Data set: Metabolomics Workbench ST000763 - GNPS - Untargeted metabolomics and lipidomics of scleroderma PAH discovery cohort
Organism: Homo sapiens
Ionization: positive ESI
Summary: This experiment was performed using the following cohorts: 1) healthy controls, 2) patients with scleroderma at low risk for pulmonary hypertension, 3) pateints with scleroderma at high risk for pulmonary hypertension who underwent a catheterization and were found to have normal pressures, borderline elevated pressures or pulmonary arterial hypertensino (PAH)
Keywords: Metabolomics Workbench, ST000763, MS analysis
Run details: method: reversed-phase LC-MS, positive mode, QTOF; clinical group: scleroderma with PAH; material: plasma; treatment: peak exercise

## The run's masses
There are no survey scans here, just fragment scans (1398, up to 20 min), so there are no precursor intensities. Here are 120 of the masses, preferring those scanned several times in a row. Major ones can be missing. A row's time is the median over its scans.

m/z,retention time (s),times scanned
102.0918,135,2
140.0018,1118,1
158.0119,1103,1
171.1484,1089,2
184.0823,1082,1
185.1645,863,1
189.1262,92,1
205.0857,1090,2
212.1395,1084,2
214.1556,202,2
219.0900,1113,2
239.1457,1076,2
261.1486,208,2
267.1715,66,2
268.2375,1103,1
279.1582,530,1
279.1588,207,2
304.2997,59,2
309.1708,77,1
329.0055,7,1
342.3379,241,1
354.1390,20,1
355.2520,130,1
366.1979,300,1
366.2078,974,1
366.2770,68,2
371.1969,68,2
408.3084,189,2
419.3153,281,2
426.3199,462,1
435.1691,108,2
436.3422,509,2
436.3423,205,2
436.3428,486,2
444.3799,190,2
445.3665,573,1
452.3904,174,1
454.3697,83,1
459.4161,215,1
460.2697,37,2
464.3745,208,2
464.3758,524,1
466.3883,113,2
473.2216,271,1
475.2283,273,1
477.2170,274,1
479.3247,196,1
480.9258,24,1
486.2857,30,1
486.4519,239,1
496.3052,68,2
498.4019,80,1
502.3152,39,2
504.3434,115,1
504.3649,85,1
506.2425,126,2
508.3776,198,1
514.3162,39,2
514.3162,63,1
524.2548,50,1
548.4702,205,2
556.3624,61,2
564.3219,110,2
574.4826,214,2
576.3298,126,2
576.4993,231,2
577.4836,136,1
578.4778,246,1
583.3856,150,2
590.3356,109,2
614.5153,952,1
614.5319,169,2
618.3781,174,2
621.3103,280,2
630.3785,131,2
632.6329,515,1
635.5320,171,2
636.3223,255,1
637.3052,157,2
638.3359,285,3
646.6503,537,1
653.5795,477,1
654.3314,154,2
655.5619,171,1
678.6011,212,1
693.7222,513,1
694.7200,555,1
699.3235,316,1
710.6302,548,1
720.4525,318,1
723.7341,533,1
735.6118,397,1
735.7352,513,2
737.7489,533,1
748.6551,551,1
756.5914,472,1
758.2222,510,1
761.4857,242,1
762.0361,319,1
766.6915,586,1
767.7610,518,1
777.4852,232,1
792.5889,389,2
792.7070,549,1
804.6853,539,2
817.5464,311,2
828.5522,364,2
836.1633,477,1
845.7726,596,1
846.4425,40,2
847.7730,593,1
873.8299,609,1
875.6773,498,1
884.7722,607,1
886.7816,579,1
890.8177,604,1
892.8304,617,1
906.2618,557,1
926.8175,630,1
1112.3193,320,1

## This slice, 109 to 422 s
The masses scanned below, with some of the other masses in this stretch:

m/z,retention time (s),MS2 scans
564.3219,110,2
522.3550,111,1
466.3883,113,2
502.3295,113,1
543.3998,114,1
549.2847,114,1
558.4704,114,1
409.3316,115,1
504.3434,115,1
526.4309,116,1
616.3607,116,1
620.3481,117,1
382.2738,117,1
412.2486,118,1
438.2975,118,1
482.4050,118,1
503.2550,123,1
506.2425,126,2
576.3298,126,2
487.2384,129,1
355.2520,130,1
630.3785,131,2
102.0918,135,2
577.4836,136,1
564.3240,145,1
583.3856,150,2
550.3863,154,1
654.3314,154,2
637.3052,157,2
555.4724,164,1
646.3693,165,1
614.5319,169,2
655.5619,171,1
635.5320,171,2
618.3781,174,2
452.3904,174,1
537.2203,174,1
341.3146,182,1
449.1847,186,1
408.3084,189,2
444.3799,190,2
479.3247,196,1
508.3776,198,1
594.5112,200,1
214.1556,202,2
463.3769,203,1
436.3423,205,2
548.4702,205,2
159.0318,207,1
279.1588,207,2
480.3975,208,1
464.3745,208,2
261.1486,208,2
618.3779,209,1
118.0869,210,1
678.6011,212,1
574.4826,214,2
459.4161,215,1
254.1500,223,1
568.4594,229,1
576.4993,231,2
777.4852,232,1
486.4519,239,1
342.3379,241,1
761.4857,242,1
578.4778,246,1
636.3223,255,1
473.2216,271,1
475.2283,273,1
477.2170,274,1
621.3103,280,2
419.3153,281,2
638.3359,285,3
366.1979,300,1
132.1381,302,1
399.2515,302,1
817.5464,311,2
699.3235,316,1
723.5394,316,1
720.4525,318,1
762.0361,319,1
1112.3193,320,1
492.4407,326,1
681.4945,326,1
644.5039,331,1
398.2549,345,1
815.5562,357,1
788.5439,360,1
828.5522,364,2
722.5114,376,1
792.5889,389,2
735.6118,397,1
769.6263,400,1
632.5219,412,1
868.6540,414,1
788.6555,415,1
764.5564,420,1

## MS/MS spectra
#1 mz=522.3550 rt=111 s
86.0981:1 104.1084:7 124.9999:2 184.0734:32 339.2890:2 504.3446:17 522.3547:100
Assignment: Fragments are those of a lysophosphatidylcholine. Mass fits LPC 18:1, C26H52NO7P, as [M+H]+.
Assigned peaks:
- 522.3547 = C26H53NO7P+ precursor
- 504.3446 = C26H51NO6P+ loss of H2O
- 339.2890 = C21H39O3+ loss of C5H14NO4P
- 184.0734 = C5H15NO4P+
- 124.9999 = C2H6O4P+

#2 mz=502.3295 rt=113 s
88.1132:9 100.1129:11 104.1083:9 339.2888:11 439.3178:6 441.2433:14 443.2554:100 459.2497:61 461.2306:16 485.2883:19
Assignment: Losses from the precursor: C3H9N to 443.2554. Low-mass fragments fit 100.1129 C6H14N+.

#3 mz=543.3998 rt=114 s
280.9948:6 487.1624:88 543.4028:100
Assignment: Tentative composition C32H56NaO5+. Another ion of the same compound would help confirm this.

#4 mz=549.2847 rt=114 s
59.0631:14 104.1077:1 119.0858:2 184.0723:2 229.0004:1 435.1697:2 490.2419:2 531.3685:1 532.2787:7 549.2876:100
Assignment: Low-mass fragments fit 119.0858 C9H11+, 104.1077 C5H14NO+.

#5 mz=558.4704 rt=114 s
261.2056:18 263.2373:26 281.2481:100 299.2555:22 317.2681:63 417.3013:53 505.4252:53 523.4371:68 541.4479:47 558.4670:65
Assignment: Candidate ion formulas, none certain: C32H64NO6+ 0.45.

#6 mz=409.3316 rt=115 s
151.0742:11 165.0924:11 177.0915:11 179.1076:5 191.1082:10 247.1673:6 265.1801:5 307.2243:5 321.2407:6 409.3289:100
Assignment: No confident match or formula.

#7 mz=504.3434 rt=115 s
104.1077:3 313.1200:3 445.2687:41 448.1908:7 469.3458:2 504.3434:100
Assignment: Comes out with scan 1, and together they fit one molecule, C26H52NO7P, as [M+H]+ there and [M+H-H2O]+ here. Without that clue: Tentative composition C24H52NNaO6P+. (p = 0.62). Likely class: Glycerophospholipids.
Assigned peaks:
- 504.3434 = C24H52NNaO6P+ precursor
- 445.2687 = C21H43NaO6P+ loss of C3H9N
- 104.1077 = C5H14NO+

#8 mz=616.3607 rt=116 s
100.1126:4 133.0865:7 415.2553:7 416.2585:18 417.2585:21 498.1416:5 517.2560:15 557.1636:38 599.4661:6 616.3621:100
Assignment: Tentative composition C29H56NNaO9P+. Another ion of the same compound would help confirm this.

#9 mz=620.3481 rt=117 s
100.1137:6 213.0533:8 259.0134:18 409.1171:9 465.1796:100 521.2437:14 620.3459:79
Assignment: Candidate ion formulas, none certain: C30H56NO8P2+ 0.21.

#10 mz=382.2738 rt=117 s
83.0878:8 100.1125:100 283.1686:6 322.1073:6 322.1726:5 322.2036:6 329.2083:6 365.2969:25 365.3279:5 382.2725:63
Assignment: Low-mass fragments fit 100.1125 C6H14N+. Candidate ion formulas, none certain: C25H36NO2+ 0.25.

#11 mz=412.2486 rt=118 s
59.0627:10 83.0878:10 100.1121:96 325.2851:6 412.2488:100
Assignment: Low-mass fragments fit 100.1121 C6H14N+. Candidate ion formulas, none certain: C25H34NO4+ 0.34.

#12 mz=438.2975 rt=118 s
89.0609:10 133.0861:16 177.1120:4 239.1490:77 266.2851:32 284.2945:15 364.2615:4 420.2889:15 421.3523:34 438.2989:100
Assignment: Tentative composition C21H45NO6P+.

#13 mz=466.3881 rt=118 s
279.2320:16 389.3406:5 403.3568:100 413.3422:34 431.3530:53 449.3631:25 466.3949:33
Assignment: Tentatively the lipid FA 28:4;O2 (C28H48O4, [M+NH4]+). (p = 0.59).
Assigned peaks:
- 466.3949 = C28H52NO4+ precursor
- 449.3631 = C28H49O4+ loss of NH3
- 431.3530 = C28H47O3+ loss of H2O + NH3
- 413.3422 = C28H45O2+ loss of 2 H2O + NH3
- 403.3568 = C27H47O2+ loss of CH5NO2
- 389.3406 = C26H45O2+ loss of C2H7NO2
- 279.2320 = C18H31O2+ loss of C10H21NO2

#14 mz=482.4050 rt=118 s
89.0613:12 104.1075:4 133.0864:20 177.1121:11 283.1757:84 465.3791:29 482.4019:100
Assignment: Losses from the precursor: NH3 to 465.3791. Low-mass fragments fit 133.0864 C6H13O3+. Often a marker: 133.0864 (polyethylene glycol unit); isomers are possible.

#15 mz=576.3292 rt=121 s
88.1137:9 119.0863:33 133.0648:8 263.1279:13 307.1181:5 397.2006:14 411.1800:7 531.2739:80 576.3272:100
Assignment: Losses from the precursor: C2H7N to 531.2739. Candidate ion formulas, none certain: C28H51NO9P+ 0.51. Top candidate: [M+H]+ of C28H50NO9P. Under C28H51NO9P+: peaks explained: 531.2739 C26H44O9P+, 411.1800 C17H32O9P+, 397.2006 C17H34O8P+, 307.1181 C16H19O6+, 263.1279 C15H19O4+, 133.0648 C9H9O+, 119.0863 C9H11+.

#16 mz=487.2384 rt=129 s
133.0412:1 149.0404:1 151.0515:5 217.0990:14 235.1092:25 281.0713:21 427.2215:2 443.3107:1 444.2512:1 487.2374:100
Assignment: Candidate ion formulas, none certain: C28H36N2NaO2S+ 0.09.

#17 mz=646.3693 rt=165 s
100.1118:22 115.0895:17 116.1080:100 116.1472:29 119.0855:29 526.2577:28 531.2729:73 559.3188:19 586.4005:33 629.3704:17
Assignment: Low-mass fragments fit 119.0855 C9H11+, 116.1080 C6H14NO+, 100.1118 C6H14N+.

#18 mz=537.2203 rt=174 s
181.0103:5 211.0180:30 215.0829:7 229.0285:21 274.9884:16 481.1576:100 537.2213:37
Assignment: Losses from the precursor: C4H8 to 481.1576. Candidate ion formulas, none certain: C22H38N2O11P+ 0.20.

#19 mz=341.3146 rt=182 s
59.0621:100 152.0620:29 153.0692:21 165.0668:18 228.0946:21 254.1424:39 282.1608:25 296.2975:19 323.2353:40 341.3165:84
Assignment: No annotation.

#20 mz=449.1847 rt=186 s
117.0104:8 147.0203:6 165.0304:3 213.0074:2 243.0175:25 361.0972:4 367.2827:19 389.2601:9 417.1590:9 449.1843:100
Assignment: Losses from the precursor: CH4O to 417.1590.

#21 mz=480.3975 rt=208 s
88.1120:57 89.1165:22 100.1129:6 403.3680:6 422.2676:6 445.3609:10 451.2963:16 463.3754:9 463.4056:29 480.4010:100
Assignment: Losses from the precursor: H2O + NH3 to 445.3609. Low-mass fragments fit 100.1129 C6H14N+, 88.1120 C5H14N+.

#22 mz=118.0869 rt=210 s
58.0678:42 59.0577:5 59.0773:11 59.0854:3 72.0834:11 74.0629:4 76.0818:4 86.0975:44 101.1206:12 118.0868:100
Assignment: The ion is C5H12NO2+.

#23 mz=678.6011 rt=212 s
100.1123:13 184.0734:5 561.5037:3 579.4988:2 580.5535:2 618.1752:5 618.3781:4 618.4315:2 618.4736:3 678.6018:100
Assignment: Low-mass fragments fit 100.1123 C6H14N+.

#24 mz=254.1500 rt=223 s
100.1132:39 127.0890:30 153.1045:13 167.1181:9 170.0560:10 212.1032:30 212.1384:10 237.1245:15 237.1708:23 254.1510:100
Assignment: Losses from the precursor: NH3 to 237.1245, C3H6 to 212.1032. Low-mass fragments fit 170.0560 C6H8N3O3+.

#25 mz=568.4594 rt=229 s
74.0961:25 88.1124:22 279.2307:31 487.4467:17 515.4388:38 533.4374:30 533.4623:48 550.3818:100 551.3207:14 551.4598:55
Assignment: Low-mass fragments fit 88.1124 C5H14N+, 74.0961 C4H12N+.

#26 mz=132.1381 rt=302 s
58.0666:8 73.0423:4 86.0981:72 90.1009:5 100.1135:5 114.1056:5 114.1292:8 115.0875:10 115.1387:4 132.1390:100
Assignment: Tentative composition C7H18NO+. The call may need more than this one scan.

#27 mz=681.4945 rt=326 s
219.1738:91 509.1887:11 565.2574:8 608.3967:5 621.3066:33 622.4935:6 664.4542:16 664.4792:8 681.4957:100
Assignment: Probably PE-Cer 34:2;O2, C36H71N2O6P, as [M+Na]+. Another ion of the same compound would help confirm this. (p = 0.86).
Assigned peaks:
- 681.4957 = C36H71N2NaO6P+ precursor
- 622.4935 = C35H70NNaO4P+ loss of CHNO2
- 219.1738 = C15H23O+

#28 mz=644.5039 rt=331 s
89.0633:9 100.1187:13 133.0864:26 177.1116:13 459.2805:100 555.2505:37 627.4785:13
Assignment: Losses from the precursor: NH3 to 627.4785. Low-mass fragments fit 133.0864 C6H13O3+. Often a marker: 133.0864 (polyethylene glycol unit); isomers are possible.

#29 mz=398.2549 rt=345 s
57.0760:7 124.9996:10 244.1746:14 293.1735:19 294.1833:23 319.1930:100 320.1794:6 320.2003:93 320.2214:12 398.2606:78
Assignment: Unknown.

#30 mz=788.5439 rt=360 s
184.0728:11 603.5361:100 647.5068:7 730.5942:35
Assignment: phosphatidylserine; PS 36:2; C42H78NO10P; [M+H]+.
Assigned peaks:
- 603.5361 = C39H71O4+ loss of C3H8NO6P

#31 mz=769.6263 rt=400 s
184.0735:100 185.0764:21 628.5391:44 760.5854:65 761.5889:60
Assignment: Formula only (level 4): ion C44H86N2O6P+; adduct uncertain.
Assigned peaks:
- 184.0735 = C5H15NO4P+

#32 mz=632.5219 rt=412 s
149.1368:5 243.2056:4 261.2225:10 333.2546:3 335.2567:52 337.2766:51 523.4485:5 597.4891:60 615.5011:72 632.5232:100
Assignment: The ion is C39H70NO5+. (p = 1.00). Likely class: Glycerolipids.
Assigned peaks:
- 632.5232 = C39H70NO5+ precursor
- 615.5011 = C39H67O5+ loss of NH3
- 597.4891 = C39H65O4+ loss of H2O + NH3
- 337.2766 = C24H35N+•
- 261.2225 = C18H29O+

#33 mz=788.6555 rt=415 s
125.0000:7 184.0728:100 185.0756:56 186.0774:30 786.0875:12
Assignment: [M+H]+ of PC O-37:1, C45H90NO7P (rule-based lipid annotation).
Assigned peaks:
- 184.0728 = C5H15NO4P+
- 125.0000 = C2H6O4P+

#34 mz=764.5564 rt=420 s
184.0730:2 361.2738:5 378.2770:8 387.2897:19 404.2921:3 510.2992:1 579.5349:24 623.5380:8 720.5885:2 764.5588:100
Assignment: The ion is C44H79NO7P+. (p = 1.00). Likely class: Glycerophospholipids.
Assigned peaks:
- 764.5588 = C44H79NO7P+ precursor
- 579.5349 = C37H71O4+ loss of C7H8NO3P
- 510.2992 = C27H45NO6P+
- 404.2921 = C21H43NO4P+
- 387.2897 = C25H39O3+
- 378.2770 = C19H41NO4P+
- 361.2738 = C23H37O3+
- 184.0730 = C5H15NO4P+

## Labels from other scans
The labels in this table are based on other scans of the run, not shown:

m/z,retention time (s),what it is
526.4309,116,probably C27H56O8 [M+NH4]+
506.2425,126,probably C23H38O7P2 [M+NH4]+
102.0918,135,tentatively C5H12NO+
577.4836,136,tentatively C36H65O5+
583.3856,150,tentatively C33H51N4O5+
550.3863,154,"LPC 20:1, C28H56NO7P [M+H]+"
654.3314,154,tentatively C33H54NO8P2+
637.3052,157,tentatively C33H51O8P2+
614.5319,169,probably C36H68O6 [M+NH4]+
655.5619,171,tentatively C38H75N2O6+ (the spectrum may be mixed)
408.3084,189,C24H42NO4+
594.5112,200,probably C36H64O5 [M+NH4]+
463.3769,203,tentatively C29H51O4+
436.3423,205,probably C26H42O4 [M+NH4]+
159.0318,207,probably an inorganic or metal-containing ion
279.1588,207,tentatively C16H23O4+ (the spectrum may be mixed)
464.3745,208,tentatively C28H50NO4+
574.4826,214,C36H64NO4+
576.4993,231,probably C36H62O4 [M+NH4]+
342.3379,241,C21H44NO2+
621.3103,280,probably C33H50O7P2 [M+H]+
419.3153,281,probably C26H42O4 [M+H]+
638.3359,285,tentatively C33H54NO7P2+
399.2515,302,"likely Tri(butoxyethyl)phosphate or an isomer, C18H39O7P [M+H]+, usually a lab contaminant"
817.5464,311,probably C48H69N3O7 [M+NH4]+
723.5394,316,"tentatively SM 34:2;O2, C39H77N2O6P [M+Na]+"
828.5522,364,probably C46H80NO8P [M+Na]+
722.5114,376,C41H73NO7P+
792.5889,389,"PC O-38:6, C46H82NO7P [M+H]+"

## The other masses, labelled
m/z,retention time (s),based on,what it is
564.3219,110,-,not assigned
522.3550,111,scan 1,"LPC 18:1, C26H52NO7P [M+H]+"
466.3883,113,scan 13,"tentatively FA 28:4;O2, C28H48O4 [M+NH4]+"
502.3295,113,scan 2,not assigned
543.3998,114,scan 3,tentatively C32H56NaO5+
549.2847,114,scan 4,not assigned
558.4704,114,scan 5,not assigned
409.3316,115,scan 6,not assigned
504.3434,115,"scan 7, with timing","tentatively C24H52NNaO6P+, though it may just be [M+H-H2O]+ of the molecule that gives 522.3550 (LPC 18:1)"
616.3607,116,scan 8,tentatively C29H56NNaO9P+
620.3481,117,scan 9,not assigned
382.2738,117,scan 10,not assigned
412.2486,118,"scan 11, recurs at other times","not assigned (perhaps background, or a peak's tail)"
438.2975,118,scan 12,tentatively C21H45NO6P+
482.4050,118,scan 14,not assigned
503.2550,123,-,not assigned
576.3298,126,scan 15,not assigned
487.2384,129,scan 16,not assigned
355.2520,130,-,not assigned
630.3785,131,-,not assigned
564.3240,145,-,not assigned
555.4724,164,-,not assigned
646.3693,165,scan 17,not assigned
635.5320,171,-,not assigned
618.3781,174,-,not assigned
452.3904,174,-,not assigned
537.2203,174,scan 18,not assigned
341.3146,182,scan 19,not assigned
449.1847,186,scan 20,not assigned
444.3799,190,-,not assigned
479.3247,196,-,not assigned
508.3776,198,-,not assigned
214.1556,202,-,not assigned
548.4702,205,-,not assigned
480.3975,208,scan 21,not assigned
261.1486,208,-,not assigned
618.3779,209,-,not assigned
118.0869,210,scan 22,probably C5H12NO2+
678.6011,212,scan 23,not assigned
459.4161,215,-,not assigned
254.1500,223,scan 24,not assigned
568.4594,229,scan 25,not assigned
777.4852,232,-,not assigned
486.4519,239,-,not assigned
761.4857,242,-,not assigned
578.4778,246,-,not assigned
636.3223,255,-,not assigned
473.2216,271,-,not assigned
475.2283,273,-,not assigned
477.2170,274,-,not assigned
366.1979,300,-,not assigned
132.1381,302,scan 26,tentatively C7H18NO+
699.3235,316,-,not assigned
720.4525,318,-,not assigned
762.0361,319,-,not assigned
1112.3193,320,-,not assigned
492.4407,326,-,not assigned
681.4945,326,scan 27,"likely PE-Cer 34:2;O2, C36H71N2O6P [M+Na]+"
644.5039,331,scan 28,not assigned
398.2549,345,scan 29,not assigned
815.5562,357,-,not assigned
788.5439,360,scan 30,"PS 36:2, C42H78NO10P [M+H]+"
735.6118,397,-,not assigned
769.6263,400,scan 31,C44H86N2O6P+
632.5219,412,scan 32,C39H70NO5+
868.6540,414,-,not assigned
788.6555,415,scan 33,"PC O-37:1, C45H90NO7P [M+H]+"
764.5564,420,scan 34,C44H79NO7P+